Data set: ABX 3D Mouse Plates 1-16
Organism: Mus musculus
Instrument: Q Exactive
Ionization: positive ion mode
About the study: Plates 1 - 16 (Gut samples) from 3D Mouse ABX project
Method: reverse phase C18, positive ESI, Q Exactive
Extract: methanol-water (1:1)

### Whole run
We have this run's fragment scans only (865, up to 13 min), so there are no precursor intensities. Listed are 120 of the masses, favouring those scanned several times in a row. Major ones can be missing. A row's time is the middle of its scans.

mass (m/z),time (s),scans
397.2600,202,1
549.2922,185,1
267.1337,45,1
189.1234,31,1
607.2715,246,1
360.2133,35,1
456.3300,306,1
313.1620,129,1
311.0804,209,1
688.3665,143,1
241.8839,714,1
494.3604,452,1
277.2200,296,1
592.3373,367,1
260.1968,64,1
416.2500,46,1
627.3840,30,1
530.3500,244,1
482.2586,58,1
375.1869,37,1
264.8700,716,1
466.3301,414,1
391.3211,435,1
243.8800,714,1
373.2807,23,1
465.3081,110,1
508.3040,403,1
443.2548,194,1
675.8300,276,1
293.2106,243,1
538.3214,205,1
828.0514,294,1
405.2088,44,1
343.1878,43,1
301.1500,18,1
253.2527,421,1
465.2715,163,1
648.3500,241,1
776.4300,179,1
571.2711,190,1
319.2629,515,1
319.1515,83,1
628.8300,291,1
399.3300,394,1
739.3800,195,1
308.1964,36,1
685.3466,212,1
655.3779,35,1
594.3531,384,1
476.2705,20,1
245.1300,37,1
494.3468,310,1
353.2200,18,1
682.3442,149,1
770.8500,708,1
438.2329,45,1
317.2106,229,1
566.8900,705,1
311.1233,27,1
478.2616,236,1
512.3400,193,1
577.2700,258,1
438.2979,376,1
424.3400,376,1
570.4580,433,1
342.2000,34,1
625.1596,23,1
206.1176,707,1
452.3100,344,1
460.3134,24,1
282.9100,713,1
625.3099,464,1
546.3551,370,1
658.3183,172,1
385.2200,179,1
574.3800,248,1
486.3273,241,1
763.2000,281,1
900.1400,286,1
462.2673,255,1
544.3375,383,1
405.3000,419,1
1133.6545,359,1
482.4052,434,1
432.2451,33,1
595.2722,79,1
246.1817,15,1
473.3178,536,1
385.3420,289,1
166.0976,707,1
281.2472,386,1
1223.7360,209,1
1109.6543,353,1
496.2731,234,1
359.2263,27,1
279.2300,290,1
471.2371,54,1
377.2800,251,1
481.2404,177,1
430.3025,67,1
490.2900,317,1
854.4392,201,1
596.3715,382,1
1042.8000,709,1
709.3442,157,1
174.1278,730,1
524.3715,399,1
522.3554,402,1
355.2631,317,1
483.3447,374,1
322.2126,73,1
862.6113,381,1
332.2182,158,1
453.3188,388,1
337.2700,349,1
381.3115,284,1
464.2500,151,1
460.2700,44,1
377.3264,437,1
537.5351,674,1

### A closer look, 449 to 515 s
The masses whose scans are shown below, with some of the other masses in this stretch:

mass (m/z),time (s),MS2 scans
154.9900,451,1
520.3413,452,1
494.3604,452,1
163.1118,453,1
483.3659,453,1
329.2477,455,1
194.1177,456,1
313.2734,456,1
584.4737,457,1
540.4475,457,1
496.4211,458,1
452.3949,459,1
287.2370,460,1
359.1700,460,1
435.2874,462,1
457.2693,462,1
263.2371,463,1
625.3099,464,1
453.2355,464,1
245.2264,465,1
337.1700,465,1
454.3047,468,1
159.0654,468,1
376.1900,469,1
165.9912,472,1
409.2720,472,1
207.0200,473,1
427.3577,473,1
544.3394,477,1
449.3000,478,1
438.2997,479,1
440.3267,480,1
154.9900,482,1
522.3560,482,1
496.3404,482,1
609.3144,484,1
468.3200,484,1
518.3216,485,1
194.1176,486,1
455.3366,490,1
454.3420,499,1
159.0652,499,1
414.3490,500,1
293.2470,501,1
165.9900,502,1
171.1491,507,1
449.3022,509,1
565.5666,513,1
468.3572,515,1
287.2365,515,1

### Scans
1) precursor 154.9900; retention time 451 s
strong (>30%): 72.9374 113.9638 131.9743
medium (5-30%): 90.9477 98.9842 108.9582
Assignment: Likely inorganic or metal-containing ion. Estimated probability 0.80.

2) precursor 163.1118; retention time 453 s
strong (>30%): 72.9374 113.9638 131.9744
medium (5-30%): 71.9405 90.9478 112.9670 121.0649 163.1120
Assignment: Likely inorganic or metal-containing ion. Estimated probability 0.80.

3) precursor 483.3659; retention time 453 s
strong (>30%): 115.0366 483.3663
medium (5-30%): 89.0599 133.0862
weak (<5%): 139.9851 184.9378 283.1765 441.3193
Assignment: Ion C26H52NaO6+, likely [M+Na]+ of C26H52O6; structure open. Estimated probability 0.80.
Annotated peaks: 483.3663 precursor | 441.3193 C23H46NaO6+ (C3H6 lost) | 115.0366 C3H8NaO3+

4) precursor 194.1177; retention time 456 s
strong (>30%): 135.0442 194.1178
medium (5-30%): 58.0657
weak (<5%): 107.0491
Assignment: [M]+ of C11H16NO2; best candidate, uncertain: (4-carboxyphenyl)methyl-trimethylazanium, C[N+](C)(C)Cc1ccc(C(=O)O)cc1. Estimated probability 0.58.
Chance of each structure for C11H16NO2 [M]+: (4-carboxyphenyl)methyl-trimethylazanium, C[N+](C)(C)Cc1ccc(C(=O)O)cc1: 58% | (3-carboxyphenyl)methyl-trimethylazanium, C[N+](C)(C)Cc1cccc(C(=O)O)c1: 6% | none of these: 36%
Annotated peaks: 194.1178 precursor | 135.0442 C8H7O2+ (C3H9N lost) | 107.0491 C7H7O+ (C4H9NO lost) | 58.0657 C3H8N+

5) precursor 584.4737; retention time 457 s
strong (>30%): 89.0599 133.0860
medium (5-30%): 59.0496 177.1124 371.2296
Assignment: Tentatively CCCCCCCCCCCCCCOCCOCCOCCOCCOCCOCCOCCOCCO or a related isomer (C30H62O9, [M+NH4]+). Estimated probability 0.60.
Annotated peaks: 177.1124 C8H17O4+ | 133.0860 C6H13O3+ | 89.0599 C4H9O2+ | 59.0496 C3H7O+

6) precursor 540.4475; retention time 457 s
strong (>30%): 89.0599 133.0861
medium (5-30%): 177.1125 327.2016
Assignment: Tentatively CCCCCCCCCCCCCCOCCOCCOCCOCCOCCOCCOCCO or a related isomer (C28H58O8, [M+NH4]+). Estimated probability 0.61. Class: Organooxygen compounds.
Annotated peaks: 327.2016 C14H31O8+

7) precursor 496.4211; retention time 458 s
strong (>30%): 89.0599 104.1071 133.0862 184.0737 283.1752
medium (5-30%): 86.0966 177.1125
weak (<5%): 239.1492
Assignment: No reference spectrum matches. Formula: undetermined. By mass alone: 133.0862 C6H13O3+, 104.1071 C5H14NO+, 89.0599 C4H9O2+, 86.0966 C5H12N+. Often a marker: 133.0862 (polyethylene glycol unit), 104.1071 (choline), 89.0599 (polyethylene glycol unit); isomers are possible.

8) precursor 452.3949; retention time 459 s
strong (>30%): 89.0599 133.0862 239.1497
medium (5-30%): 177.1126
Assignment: Likely CCCCCCCCCCCCCCOCCOCCOCCOCCOCCO or a close isomer (C24H50O6, [M+NH4]+). Estimated probability 0.75.
Annotated peaks: 239.1497 C10H23O6+

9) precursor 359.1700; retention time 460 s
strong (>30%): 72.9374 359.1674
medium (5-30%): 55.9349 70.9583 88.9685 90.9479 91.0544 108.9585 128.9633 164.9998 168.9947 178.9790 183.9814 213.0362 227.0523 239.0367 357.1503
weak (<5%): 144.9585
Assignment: Reads as iron adduct ion (FeC17H35O2S+). Estimated probability 0.81.

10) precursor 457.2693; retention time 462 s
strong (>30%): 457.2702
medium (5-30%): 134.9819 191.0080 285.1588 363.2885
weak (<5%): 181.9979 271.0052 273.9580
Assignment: Ion C22H43NaO6P+, likely [M+Na]+ of C22H43O6P; structure open. This scan alone may not settle the call. Estimated probability 0.77.
Annotated peaks: 457.2702 precursor | 363.2885 C21H40NaO3+ (CH3O3P lost) | 285.1588 C13H27NaO3P+ | 191.0080 C4H9NaO5P+ | 134.9819 CH5NaO4P+

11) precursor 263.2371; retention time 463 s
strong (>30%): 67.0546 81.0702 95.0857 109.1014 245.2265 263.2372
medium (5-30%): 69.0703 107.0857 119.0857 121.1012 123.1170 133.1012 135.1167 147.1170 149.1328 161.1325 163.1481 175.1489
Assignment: The ion is C18H31O+. Estimated probability 1.00. Class: Fatty Acyls.
Annotated peaks: 263.2372 precursor | 245.2265 C18H29+ (H2O lost) | 175.1489 C13H19+ (C5H12O lost) | 163.1481 C12H19+ | 161.1325 C12H17+ | 149.1328 C11H17+ | 147.1170 C11H15+ | 135.1167 C10H15+ | 133.1012 C10H13+ | 123.1170 C9H15+ | 121.1012 C9H13+ | 119.0857 C9H11+ | 109.1014 C8H13+ | 107.0857 C8H11+ | 95.0857 C7H11+ | 81.0702 C6H9+ | 69.0703 C5H9+ | 67.0546 C5H7+

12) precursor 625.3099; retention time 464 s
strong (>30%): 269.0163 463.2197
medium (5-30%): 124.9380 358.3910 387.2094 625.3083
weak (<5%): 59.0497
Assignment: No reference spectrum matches. Tentative formulas, best first: C32H46N2NaO9+ 0.20.

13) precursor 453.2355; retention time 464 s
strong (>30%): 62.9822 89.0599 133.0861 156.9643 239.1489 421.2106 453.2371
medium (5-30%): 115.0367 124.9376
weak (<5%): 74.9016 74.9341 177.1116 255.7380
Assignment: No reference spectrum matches. Formula: undetermined. Losses from the precursor: CH4O to 421.2106. By mass alone: 133.0861 C6H13O3+, 89.0599 C4H9O2+. Often a marker: 133.0861 (polyethylene glycol unit), 89.0599 (polyethylene glycol unit); isomers are possible.

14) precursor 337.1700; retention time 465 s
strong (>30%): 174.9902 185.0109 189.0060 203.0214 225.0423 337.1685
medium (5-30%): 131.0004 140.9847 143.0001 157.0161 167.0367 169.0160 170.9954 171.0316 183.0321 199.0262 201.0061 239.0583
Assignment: Reads as nickel adduct ion (NiC15H35O2S+). Estimated probability 0.66.

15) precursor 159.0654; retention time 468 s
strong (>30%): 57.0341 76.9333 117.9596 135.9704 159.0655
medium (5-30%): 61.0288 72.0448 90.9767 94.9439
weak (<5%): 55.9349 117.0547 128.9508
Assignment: Ion formula probably C7H11O4+.

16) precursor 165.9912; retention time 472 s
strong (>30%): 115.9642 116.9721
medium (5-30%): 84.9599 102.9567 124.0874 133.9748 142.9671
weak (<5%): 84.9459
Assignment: Likely inorganic or metal-containing ion. Estimated probability 0.80.

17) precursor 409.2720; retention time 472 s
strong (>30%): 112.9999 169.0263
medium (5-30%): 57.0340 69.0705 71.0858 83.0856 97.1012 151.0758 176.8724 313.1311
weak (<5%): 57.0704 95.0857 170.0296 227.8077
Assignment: Ion C20H42O6P+, likely [M+H]+ of C20H41O6P; structure open. Estimated probability 0.89.
Chance of each structure for C20H41O6P [M+H]+: CCCCCCCCCCCCCCCC1OCC(COP(=O)(O)OC)O1 (in silico): 19% | none of these: 81%
Annotated peaks: 169.0263 C4H10O5P+ | 151.0758 C9H11O2+ | 112.9999 CH6O4P+ | 97.1012 C7H13+ | 95.0857 C7H11+ | 83.0856 C6H11+ | 71.0858 C5H11+ | 69.0705 C5H9+ | 57.0704 C4H9+ | 57.0340 C3H5O+

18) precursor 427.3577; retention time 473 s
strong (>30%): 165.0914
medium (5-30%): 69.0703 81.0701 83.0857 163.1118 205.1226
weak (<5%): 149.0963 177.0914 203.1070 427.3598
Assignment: Ion C29H47O2+, likely [M+H]+ of C29H46O2; structure open. Estimated probability 0.85. Class: Prenol lipids.
Chance of each structure for C29H46O2 [M+H]+: CC(C)=CCCC(C)=CCCC(C)CCCC1(C)CCc2c(C)c(O)c(C)c(C)c2O1: 49% | none of these: 51%
Annotated peaks: 427.3598 precursor | 205.1226 C13H17O2+ | 203.1070 C13H15O2+ | 177.0914 C11H13O2+ | 165.0914 C10H13O2+ | 163.1118 C11H15O+ | 149.0963 C10H13O+ | 83.0857 C6H11+ | 81.0701 C6H9+ | 69.0703 C5H9+

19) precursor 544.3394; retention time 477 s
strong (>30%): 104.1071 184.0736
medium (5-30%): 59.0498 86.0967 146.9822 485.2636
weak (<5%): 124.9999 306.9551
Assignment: Ion formula probably C26H52NNaO7P+. Estimated probability 0.86. Class: Glycerophospholipids. This ion alone may not settle the call.
Annotated peaks: 485.2636 C23H43NaO7P+ (C3H9N lost) | 146.9822 C2H5NaO4P+ | 104.1071 C5H14NO+ | 86.0967 C5H12N+ | 59.0498 C3H7O+

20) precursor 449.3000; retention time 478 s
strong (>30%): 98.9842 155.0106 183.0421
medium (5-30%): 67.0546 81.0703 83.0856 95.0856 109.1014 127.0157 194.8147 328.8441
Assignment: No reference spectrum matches. Formula: undetermined. By mass alone: 109.1014 C8H13+, 95.0856 C7H11+, 83.0856 C6H11+, 81.0703 C6H9+, 67.0546 C5H7+.

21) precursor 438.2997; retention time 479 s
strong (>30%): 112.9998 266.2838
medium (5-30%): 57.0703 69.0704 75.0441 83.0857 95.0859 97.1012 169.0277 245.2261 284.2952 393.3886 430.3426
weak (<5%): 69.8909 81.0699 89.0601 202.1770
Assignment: Ion formula probably C21H45NO6P+. This scan alone may not settle the call. Estimated probability 0.50.
Annotated peaks: 284.2952 C18H38NO+ | 266.2838 C18H36N+ | 245.2261 C18H29+ | 112.9998 CH6O4P+ | 97.1012 C7H13+ | 95.0859 C7H11+ | 83.0857 C6H11+ | 81.0699 C6H9+ | 75.0441 C3H7O2+ | 69.0704 C5H9+ | 57.0703 C4H9+

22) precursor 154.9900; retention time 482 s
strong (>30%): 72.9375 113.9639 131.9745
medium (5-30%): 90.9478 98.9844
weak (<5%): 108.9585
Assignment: Likely inorganic or metal-containing ion. Estimated probability 0.80.

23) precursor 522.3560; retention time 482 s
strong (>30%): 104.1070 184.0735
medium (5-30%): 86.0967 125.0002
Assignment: [M+H]+ of LPC 18:1, C26H52NO7P (rule-based lipid annotation). Double-bond position and branching are not determined.
Annotated peaks: 184.0735 C5H15NO4P+ | 125.0002 C2H6O4P+ | 104.1070 C5H14NO+ | 86.0967 C5H12N+

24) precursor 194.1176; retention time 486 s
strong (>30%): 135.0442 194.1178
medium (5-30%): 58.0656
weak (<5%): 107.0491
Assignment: [M]+ of C11H16NO2; best candidate, uncertain: (4-carboxyphenyl)methyl-trimethylazanium, C[N+](C)(C)Cc1ccc(C(=O)O)cc1. Estimated probability 0.58.
Chance of each structure for C11H16NO2 [M]+: (4-carboxyphenyl)methyl-trimethylazanium, C[N+](C)(C)Cc1ccc(C(=O)O)cc1: 58% | (3-carboxyphenyl)methyl-trimethylazanium, C[N+](C)(C)Cc1cccc(C(=O)O)c1: 6% | none of these: 36%
Annotated peaks: 194.1178 precursor | 135.0442 C8H7O2+ (C3H9N lost) | 107.0491 C7H7O+ (C4H9NO lost) | 58.0656 C3H8N+

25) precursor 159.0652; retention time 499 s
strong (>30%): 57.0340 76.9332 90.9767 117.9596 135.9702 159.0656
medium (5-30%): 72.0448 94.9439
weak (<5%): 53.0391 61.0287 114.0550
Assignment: Ion formula probably C7H11O4+.

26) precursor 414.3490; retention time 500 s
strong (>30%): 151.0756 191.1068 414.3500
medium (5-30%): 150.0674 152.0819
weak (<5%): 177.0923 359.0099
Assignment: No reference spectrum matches. Tentative formulas, best first: C24H49NO2P+ 0.14.

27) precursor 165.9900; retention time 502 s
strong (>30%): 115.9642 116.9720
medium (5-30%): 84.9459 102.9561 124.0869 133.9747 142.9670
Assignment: Likely inorganic or metal-containing ion. Estimated probability 0.80.

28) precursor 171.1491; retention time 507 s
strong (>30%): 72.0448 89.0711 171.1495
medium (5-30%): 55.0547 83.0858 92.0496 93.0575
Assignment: Ion C9H19N2O+, likely [M+H]+ of C9H18N2O; structure open. Estimated probability 0.90.
Chance of each structure for C9H18N2O [M+H]+: 3-Cyclohexyl-1,1-dimethylurea, CN(C)C(=O)NC1CCCCC1: 28% | none of these: 72%
Annotated peaks: 171.1495 precursor | 92.0496 C6H6N+ | 89.0711 C3H9N2O+ (C6H10 lost) | 83.0858 C6H11+ (C3H8N2O lost) | 72.0448 C3H6NO+ (C6H13N lost) | 55.0547 C4H7+

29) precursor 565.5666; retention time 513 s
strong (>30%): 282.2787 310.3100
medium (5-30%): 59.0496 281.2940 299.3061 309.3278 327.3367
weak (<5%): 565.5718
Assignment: Likely N-[2-(hexadecanoylamino)ethyl]octadecanamide, CCCCCCCCCCCCCCCCCC(=O)NCCNC(=O)CCCCCCCCCCCCCCC or a close isomer (C36H72N2O2, [M+H]+). Estimated probability 0.73. Class: Fatty Acyls.
Annotated peaks: 565.5718 precursor | 327.3367 C20H43N2O+ | 310.3100 C20H40NO+ | 309.3278 C20H41N2+ | 299.3061 C18H39N2O+ | 282.2787 C18H36NO+ | 59.0496 C3H7O+

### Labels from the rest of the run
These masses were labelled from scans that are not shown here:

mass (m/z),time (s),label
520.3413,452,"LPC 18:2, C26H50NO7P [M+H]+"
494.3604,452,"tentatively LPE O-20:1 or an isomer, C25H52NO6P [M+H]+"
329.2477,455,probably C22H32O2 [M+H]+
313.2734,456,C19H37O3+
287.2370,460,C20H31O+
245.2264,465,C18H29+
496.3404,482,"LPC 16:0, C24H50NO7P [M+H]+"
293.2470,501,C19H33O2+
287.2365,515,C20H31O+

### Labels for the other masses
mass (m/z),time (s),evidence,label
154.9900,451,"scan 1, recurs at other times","probably an inorganic or metal-containing ion (perhaps background, or a peak's tail)"
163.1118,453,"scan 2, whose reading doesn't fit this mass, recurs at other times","unassigned (perhaps background, or a peak's tail)"
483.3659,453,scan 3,probably C26H52O6 [M+Na]+
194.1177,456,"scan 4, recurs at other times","tentatively (4-carboxyphenyl)methyl-trimethylazanium, C11H16NO2 [M]+, usually a lab contaminant (perhaps background, or a peak's tail)"
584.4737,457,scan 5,"tentatively CCCCCCCCCCCCCCOCCOCCOCCOCCOCCOCCOCCOCCO or an isomer, C30H62O9 [M+NH4]+, usually a lab contaminant"
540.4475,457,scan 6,"tentatively CCCCCCCCCCCCCCOCCOCCOCCOCCOCCOCCOCCO or an isomer, C28H58O8 [M+NH4]+, usually a lab contaminant"
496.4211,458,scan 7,unassigned
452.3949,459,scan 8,"likely CCCCCCCCCCCCCCOCCOCCOCCOCCOCCO or an isomer, C24H50O6 [M+NH4]+, usually a lab contaminant"
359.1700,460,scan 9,probably an iron adduct ion
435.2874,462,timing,probably [M+H]+ of the molecule that gives 457.2693 (C22H43O6P)
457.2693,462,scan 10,probably C22H43O6P [M+Na]+
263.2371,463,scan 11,C18H31O+
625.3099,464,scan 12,unassigned
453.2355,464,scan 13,unassigned
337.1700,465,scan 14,probably a nickel adduct ion
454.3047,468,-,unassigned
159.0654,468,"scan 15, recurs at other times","tentatively C7H11O4+ (perhaps background, or a peak's tail)"
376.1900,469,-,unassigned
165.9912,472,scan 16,probably an inorganic or metal-containing ion
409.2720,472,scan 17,probably C20H41O6P [M+H]+
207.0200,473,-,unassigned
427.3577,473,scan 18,probably C29H46O2 [M+H]+
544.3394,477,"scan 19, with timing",probably [M+Na]+ of the molecule that gives 522.3560 (LPC 18:1)
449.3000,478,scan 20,unassigned
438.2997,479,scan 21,tentatively C21H45NO6P+
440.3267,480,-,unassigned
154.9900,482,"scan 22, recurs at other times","probably an inorganic or metal-containing ion (perhaps background, or a peak's tail)"
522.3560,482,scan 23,"LPC 18:1, C26H52NO7P [M+H]+"
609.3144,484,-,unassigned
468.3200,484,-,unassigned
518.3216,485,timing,probably [M+Na]+ of the molecule that gives 496.3404 (LPC 16:0)
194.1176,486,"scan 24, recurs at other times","tentatively (4-carboxyphenyl)methyl-trimethylazanium, C11H16NO2 [M]+, usually a lab contaminant (perhaps background, or a peak's tail)"
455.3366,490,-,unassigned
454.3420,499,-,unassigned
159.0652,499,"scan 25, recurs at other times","tentatively C7H11O4+ (perhaps background, or a peak's tail)"
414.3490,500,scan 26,unassigned
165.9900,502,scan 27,probably an inorganic or metal-containing ion
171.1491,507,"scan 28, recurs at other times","probably C9H18N2O [M+H]+ (perhaps background, or a peak's tail)"
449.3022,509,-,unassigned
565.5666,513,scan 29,"likely N-[2-(hexadecanoylamino)ethyl]octadecanamide or an isomer, C36H72N2O2 [M+H]+, usually a lab contaminant"
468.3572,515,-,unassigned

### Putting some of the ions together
- At 462 s, 2 masses probably come from one molecule, C22H43O6P: 457.2693 [M+Na]+ and 435.2874 [M+H]+.
- At 482 s, 2 masses probably come from one molecule, LPC 18:1 (C26H52NO7P): 522.3560 [M+H]+ and 544.3394 [M+Na]+.
- At 482 s, 2 masses probably come from one molecule, LPC 16:0 (C24H50NO7P): 496.3404 [M+H]+ and 518.3216 [M+Na]+.